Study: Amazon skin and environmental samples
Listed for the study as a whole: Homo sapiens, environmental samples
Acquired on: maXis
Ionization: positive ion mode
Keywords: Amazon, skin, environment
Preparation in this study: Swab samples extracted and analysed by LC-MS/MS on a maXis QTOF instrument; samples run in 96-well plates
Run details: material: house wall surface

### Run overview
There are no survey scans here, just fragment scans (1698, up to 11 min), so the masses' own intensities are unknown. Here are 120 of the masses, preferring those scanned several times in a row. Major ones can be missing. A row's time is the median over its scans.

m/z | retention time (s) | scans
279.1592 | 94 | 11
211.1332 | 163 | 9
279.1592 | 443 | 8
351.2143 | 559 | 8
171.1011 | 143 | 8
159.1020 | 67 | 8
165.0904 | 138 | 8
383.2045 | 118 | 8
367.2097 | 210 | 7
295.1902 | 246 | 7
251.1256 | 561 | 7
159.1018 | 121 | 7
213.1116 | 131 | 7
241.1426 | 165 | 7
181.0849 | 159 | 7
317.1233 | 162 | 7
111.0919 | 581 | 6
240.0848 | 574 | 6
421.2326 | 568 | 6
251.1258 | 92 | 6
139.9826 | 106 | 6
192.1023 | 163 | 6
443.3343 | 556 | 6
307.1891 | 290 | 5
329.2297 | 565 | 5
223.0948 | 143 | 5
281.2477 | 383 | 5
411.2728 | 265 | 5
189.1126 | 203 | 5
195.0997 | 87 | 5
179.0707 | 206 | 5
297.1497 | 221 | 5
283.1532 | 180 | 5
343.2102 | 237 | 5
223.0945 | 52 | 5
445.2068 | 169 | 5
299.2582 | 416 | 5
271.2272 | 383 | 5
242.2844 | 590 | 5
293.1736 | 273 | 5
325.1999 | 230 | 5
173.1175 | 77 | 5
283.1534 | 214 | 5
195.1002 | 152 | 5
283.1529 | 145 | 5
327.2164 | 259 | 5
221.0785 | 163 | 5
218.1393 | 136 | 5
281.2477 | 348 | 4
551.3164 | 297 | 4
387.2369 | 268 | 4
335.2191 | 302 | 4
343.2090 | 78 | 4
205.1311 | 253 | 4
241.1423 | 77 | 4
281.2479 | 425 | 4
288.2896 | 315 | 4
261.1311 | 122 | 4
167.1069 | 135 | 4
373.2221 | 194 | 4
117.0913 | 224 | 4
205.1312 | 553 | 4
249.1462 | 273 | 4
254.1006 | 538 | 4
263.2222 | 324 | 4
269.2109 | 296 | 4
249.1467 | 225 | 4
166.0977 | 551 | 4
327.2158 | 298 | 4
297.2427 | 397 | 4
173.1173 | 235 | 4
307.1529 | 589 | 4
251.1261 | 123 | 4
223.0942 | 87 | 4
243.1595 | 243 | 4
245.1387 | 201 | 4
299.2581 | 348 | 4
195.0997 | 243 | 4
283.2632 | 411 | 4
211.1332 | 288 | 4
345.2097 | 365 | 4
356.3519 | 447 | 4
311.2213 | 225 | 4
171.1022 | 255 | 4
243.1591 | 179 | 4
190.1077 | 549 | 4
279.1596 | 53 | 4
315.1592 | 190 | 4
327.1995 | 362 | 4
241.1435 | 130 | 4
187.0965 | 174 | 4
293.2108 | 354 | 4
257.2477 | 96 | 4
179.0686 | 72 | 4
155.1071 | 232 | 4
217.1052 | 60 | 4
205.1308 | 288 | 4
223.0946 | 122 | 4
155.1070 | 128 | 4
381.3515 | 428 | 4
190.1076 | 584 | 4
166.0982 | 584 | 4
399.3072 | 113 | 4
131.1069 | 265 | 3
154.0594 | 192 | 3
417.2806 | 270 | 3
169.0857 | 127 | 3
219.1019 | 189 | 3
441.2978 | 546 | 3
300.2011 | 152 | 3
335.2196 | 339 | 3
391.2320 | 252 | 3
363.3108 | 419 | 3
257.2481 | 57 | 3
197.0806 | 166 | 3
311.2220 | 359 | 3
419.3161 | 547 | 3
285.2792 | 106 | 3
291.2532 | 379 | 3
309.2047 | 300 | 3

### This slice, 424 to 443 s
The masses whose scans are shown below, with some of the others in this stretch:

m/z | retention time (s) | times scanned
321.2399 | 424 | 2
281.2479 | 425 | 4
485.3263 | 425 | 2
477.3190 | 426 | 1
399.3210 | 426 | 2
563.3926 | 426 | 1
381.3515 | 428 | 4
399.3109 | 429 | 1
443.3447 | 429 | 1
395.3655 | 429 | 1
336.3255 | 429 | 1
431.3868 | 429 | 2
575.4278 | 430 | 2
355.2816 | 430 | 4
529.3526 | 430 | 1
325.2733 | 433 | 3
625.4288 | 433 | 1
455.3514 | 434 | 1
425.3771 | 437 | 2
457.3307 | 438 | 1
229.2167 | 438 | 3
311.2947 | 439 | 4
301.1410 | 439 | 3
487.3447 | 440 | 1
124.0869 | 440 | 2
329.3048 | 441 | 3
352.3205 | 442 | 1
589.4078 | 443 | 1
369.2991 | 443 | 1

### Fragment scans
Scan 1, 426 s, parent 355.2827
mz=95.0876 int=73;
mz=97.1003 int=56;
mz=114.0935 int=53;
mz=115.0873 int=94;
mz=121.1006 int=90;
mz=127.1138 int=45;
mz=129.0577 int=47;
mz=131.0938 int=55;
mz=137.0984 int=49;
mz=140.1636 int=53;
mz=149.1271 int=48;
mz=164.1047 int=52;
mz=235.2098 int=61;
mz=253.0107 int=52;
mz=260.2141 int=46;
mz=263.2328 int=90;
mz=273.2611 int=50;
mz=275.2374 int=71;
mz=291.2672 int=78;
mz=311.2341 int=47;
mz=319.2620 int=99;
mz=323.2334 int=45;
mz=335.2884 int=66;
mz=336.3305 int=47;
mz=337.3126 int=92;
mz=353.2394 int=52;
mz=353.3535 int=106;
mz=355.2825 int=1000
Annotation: Tentative composition C21H39O4+. This scan alone may not settle the call.

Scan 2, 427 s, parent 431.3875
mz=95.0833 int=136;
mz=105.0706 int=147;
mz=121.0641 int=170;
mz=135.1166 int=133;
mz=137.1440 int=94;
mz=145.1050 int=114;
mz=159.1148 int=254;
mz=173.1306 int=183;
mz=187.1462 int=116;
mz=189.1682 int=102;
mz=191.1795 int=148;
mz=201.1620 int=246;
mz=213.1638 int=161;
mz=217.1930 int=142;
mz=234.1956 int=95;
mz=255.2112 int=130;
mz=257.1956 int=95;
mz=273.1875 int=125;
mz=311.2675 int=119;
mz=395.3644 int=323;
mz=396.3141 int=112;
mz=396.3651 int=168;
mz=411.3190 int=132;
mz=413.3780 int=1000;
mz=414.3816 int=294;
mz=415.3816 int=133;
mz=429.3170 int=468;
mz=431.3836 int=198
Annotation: Tentative composition C29H51O2+.

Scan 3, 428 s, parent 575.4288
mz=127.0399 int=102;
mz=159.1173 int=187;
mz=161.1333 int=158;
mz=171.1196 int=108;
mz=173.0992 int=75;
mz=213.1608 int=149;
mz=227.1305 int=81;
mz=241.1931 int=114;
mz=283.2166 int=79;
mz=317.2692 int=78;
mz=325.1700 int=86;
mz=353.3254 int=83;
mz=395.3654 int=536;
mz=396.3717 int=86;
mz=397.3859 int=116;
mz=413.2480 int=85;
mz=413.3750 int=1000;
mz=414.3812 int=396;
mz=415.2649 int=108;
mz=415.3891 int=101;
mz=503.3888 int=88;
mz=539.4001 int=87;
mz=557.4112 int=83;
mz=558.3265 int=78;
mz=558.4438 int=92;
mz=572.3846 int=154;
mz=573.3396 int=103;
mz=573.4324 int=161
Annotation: Tentative composition C35H59O6+. This scan alone may not settle the call.

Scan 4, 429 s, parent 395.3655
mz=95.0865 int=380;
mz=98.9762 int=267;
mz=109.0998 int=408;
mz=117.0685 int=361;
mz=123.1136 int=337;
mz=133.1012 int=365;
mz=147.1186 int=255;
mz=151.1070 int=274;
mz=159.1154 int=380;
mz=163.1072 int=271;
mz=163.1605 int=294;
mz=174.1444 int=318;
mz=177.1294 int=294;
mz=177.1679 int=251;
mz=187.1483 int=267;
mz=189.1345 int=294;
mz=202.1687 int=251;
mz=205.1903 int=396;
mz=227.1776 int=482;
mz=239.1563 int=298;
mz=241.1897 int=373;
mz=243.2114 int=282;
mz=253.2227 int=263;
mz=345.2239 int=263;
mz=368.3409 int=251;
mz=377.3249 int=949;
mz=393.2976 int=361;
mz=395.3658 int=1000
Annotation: Tentative composition C29H47+. This scan alone may not settle the call. Some main peaks are unassigned, so the spectrum may be mixed.

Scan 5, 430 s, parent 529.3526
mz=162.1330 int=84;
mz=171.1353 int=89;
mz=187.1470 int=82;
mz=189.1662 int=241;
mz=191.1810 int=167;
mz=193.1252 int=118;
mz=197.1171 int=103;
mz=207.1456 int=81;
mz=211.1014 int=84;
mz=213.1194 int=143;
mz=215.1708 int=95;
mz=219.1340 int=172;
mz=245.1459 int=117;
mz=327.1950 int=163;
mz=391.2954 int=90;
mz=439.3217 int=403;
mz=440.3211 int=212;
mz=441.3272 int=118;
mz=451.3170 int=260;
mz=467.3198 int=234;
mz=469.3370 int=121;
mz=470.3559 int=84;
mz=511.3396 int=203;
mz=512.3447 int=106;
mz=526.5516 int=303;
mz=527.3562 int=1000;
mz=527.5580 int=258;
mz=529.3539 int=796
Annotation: Tentative composition C32H49O6+.

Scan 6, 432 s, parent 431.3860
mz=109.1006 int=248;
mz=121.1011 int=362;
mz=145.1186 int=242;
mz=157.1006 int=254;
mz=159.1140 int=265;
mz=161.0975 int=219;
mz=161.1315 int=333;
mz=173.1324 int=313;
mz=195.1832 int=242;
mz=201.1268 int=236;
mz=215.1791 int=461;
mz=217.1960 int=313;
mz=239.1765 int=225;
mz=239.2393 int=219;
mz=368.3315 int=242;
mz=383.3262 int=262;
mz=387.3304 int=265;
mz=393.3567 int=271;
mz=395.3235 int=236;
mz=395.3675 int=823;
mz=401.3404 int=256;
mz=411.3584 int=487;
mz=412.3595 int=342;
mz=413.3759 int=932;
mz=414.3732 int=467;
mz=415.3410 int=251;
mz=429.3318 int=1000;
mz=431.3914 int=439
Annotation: Tentative composition C29H51O2+. This scan alone may not settle the call. Some main peaks are unassigned, so the spectrum may be mixed.

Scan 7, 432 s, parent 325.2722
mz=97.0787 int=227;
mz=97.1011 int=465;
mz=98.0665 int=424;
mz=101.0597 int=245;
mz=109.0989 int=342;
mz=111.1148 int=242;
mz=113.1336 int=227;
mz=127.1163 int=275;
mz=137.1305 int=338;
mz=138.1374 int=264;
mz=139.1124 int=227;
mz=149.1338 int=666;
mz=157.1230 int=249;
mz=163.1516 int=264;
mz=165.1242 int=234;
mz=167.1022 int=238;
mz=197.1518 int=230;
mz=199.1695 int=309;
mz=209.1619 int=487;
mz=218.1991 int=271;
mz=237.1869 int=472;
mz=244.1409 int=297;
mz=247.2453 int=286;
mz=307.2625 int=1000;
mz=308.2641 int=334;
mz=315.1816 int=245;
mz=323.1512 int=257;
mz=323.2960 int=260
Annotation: Precursor loses H2O to 307.2625. Fragments with one fitting formula: 157.1230 C9H17O2+, 139.1124 C9H15O+, 97.1011 C7H13+.

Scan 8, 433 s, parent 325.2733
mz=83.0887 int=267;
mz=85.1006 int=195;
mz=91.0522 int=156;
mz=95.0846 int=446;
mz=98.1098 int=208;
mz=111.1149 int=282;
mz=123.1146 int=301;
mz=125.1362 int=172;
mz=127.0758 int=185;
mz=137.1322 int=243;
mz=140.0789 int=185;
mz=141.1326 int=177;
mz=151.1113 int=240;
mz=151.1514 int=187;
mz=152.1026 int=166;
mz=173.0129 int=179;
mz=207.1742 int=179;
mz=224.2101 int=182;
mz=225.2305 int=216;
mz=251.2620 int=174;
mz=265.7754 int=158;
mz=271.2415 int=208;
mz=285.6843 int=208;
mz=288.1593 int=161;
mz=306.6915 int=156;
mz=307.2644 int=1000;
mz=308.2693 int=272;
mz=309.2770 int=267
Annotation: Tentative composition C20H37O3+. Some main peaks are unassigned, so the spectrum may be mixed.

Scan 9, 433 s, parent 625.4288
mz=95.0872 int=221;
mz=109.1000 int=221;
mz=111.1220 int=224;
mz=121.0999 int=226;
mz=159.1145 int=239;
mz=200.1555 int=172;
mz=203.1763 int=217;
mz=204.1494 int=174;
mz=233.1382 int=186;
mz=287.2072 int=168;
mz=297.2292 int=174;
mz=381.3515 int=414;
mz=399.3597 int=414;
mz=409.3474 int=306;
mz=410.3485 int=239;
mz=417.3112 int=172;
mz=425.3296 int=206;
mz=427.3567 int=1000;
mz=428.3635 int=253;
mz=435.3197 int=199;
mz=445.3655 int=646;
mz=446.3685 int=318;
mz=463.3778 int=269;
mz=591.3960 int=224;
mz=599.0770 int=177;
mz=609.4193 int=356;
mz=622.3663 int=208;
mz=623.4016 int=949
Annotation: Precursor loses C6H10O5 to 463.3778, C6H12O6 to 445.3655.

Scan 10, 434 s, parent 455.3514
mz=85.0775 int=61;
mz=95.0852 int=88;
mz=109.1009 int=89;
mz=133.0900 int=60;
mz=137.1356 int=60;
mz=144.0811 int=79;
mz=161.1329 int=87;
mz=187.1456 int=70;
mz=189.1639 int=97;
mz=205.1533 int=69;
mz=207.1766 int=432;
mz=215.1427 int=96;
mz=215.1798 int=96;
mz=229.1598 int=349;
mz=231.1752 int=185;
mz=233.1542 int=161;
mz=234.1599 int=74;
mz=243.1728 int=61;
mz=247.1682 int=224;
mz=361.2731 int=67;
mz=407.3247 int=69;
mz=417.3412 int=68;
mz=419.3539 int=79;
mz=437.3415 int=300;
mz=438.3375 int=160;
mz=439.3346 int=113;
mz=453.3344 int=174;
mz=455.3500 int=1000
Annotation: The ion is C30H47O3+.

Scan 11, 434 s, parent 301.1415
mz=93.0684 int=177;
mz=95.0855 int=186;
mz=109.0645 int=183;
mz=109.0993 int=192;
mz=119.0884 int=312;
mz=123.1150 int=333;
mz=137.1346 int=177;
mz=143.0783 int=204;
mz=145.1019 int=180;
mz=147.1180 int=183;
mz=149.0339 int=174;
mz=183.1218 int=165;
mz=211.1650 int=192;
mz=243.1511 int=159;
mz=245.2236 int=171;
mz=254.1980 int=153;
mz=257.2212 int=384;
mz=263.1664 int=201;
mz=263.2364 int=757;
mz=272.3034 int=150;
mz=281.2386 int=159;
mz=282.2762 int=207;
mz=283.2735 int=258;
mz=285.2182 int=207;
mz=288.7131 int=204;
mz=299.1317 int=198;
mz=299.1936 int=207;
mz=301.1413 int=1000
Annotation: Tentative composition C16H22NaO4+. Some main peaks are unassigned, so the spectrum may be mixed.

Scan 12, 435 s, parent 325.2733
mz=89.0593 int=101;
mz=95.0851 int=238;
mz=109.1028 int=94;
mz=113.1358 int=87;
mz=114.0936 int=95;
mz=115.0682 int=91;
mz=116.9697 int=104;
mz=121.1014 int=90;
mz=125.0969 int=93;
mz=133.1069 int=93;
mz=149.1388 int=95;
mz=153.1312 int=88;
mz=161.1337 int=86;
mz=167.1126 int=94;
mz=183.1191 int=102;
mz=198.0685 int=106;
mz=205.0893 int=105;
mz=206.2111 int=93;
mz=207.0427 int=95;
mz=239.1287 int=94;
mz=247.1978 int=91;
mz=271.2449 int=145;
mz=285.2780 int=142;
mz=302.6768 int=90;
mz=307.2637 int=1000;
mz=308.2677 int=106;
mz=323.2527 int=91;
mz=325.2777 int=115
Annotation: Tentative composition C20H37O3+.
Assigned peaks: 307.2637: C20H35O2+ loss of H2O | 125.0969: C8H13O+ | 121.1014: C9H13+ | 95.0851: C7H11+
Ranked candidates for C20H36O3 [M+H]+: CC(CCC1C(C)(O)CCC2C(C)(C)CCCC21C)CC(=O)O 0.34 | not listed 0.66

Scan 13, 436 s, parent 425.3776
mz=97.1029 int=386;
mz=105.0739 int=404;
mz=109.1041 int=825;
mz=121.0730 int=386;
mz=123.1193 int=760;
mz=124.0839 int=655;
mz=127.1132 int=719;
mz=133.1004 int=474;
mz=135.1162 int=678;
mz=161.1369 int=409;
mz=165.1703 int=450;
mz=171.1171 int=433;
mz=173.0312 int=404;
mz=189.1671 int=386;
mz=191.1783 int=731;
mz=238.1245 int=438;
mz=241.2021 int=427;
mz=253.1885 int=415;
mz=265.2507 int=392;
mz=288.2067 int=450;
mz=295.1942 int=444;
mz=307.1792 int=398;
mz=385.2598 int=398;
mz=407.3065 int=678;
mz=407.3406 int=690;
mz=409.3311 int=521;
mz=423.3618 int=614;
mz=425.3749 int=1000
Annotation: Tentative composition C30H49O+. Some main peaks are unassigned, so the spectrum may be mixed.

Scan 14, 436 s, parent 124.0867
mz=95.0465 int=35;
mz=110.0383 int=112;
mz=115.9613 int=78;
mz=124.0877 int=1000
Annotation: The ion is C6H10N3+. This scan alone may not settle the call.

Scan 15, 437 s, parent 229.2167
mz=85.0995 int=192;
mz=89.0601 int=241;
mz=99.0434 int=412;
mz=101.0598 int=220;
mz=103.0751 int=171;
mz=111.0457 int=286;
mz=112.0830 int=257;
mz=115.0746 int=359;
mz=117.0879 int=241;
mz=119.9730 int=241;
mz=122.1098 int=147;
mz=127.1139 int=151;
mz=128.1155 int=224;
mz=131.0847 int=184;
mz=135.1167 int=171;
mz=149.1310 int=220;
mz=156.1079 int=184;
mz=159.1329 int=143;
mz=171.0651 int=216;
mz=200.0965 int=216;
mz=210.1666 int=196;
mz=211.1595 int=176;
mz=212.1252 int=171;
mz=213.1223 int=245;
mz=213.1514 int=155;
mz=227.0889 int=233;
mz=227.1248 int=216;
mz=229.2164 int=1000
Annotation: Tentative composition C14H29O2+.

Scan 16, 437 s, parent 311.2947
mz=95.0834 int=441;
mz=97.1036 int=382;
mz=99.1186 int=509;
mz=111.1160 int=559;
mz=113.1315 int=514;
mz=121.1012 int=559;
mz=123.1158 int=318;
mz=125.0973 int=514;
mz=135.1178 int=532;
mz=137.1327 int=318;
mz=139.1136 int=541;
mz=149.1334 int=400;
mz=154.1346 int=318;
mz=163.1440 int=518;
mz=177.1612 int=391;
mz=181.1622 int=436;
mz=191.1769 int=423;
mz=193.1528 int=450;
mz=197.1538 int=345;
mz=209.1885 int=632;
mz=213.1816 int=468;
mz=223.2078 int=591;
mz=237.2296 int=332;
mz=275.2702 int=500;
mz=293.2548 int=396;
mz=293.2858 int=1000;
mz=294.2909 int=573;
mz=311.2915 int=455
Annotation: The ion is C20H39O2+.

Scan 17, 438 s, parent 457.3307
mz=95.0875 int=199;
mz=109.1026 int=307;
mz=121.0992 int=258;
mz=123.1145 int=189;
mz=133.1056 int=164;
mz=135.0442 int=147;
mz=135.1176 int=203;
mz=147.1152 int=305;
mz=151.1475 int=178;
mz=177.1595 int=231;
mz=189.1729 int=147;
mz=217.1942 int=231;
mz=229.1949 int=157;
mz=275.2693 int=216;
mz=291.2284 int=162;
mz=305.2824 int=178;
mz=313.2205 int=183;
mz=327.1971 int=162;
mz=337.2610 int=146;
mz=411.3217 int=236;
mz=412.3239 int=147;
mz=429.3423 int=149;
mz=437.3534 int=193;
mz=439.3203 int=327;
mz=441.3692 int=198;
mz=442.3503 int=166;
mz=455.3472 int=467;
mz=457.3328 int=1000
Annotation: Tentative composition C29H45O4+.

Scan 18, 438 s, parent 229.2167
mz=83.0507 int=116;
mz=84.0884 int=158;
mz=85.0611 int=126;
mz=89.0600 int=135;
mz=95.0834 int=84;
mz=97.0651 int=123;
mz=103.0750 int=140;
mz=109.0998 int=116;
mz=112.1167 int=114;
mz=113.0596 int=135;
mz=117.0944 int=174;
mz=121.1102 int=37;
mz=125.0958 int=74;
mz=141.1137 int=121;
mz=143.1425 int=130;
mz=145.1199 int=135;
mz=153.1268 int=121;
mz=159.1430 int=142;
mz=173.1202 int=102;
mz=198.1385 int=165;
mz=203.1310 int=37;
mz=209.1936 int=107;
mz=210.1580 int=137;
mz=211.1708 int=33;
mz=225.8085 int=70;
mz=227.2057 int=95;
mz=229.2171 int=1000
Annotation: Tentative composition C14H29O2+.

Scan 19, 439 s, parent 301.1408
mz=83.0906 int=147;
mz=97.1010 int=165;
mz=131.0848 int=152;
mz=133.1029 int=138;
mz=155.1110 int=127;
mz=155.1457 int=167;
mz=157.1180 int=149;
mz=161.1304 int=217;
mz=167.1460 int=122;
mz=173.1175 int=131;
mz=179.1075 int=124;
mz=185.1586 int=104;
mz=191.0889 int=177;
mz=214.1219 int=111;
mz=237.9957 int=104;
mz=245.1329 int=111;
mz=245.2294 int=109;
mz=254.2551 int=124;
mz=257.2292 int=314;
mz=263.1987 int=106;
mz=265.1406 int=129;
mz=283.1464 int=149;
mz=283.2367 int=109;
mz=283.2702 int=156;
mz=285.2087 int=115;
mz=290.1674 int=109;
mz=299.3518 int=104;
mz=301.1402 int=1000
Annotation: Tentative composition C16H22NaO4+. This scan alone may not settle the call. Some main peaks are unassigned, so the spectrum may be mixed.

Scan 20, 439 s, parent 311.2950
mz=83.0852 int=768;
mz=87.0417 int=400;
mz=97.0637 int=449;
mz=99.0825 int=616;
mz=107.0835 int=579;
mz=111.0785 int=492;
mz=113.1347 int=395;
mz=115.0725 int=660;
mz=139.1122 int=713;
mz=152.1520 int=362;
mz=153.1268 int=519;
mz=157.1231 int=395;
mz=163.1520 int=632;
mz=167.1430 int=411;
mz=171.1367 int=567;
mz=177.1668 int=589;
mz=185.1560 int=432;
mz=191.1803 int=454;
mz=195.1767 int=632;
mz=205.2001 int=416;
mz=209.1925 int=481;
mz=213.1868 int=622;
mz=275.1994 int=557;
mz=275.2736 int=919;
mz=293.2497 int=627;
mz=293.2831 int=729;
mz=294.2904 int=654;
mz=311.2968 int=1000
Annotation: The ion is C20H39O2+. Some main peaks are unassigned, so the spectrum may be mixed.

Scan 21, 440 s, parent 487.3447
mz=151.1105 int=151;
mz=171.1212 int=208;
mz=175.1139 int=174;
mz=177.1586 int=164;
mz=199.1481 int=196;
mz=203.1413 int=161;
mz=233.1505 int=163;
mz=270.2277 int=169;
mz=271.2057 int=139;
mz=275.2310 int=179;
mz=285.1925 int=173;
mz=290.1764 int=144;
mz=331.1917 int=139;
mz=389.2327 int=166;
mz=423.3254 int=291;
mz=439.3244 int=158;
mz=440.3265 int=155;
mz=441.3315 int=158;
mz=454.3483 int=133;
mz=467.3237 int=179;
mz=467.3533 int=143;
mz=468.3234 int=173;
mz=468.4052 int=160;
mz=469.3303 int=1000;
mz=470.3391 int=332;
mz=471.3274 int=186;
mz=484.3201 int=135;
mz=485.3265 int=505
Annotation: Tentative composition C30H47O5+.

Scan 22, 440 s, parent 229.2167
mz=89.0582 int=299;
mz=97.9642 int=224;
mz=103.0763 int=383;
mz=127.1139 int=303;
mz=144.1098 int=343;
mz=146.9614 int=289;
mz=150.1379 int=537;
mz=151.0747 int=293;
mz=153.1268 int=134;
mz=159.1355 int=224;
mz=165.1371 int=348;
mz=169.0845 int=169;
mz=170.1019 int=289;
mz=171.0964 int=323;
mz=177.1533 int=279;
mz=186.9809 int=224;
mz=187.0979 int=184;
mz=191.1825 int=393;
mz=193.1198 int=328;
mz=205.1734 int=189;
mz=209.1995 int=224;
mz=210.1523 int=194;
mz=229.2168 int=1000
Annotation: Tentative composition C14H29O2+. Some main peaks are unassigned, so the spectrum may be mixed.

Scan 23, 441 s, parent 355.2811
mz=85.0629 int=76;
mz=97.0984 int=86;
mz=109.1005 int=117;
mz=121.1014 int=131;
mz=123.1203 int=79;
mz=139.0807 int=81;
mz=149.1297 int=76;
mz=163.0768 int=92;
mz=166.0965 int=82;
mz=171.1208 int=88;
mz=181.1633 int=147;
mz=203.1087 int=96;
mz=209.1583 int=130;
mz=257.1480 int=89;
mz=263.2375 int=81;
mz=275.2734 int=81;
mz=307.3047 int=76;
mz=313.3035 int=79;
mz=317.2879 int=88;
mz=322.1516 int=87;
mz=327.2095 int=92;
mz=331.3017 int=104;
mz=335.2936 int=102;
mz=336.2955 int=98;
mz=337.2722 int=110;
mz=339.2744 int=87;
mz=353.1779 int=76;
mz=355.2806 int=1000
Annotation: Tentative composition C19H40NaO4+. Another ion of the same compound would help confirm this.

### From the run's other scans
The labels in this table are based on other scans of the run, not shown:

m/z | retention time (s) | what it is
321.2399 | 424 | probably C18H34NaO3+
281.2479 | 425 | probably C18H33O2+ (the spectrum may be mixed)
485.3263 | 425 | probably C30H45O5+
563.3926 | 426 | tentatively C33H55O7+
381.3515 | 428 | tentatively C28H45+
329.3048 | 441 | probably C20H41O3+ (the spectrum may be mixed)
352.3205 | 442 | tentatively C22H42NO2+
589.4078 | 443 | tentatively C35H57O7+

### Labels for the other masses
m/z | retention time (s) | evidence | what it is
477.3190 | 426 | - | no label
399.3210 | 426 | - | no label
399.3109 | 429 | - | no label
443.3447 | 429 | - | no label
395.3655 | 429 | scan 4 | tentatively C29H47+ (the spectrum may be mixed)
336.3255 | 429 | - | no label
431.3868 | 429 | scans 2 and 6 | tentatively C29H51O2+
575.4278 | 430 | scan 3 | tentatively C35H59O6+
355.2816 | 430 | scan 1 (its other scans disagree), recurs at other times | tentatively C21H39O4+ (perhaps background, or a peak's tail)
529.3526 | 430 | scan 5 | tentatively C32H49O6+
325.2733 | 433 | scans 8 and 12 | tentatively C20H37O3+ (the spectrum may be mixed)
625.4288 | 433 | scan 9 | no label
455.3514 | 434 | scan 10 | probably C30H47O3+
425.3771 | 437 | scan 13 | tentatively C30H49O+ (the spectrum may be mixed)
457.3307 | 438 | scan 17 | tentatively C29H45O4+
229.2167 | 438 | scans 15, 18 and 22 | tentatively C14H29O2+
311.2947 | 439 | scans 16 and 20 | probably C20H39O2+
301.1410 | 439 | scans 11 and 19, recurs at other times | tentatively C16H22NaO4+ (the spectrum may be mixed) (perhaps background, or a peak's tail)
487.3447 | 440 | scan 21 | tentatively C30H47O5+
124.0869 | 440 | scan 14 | probably C6H10N3+
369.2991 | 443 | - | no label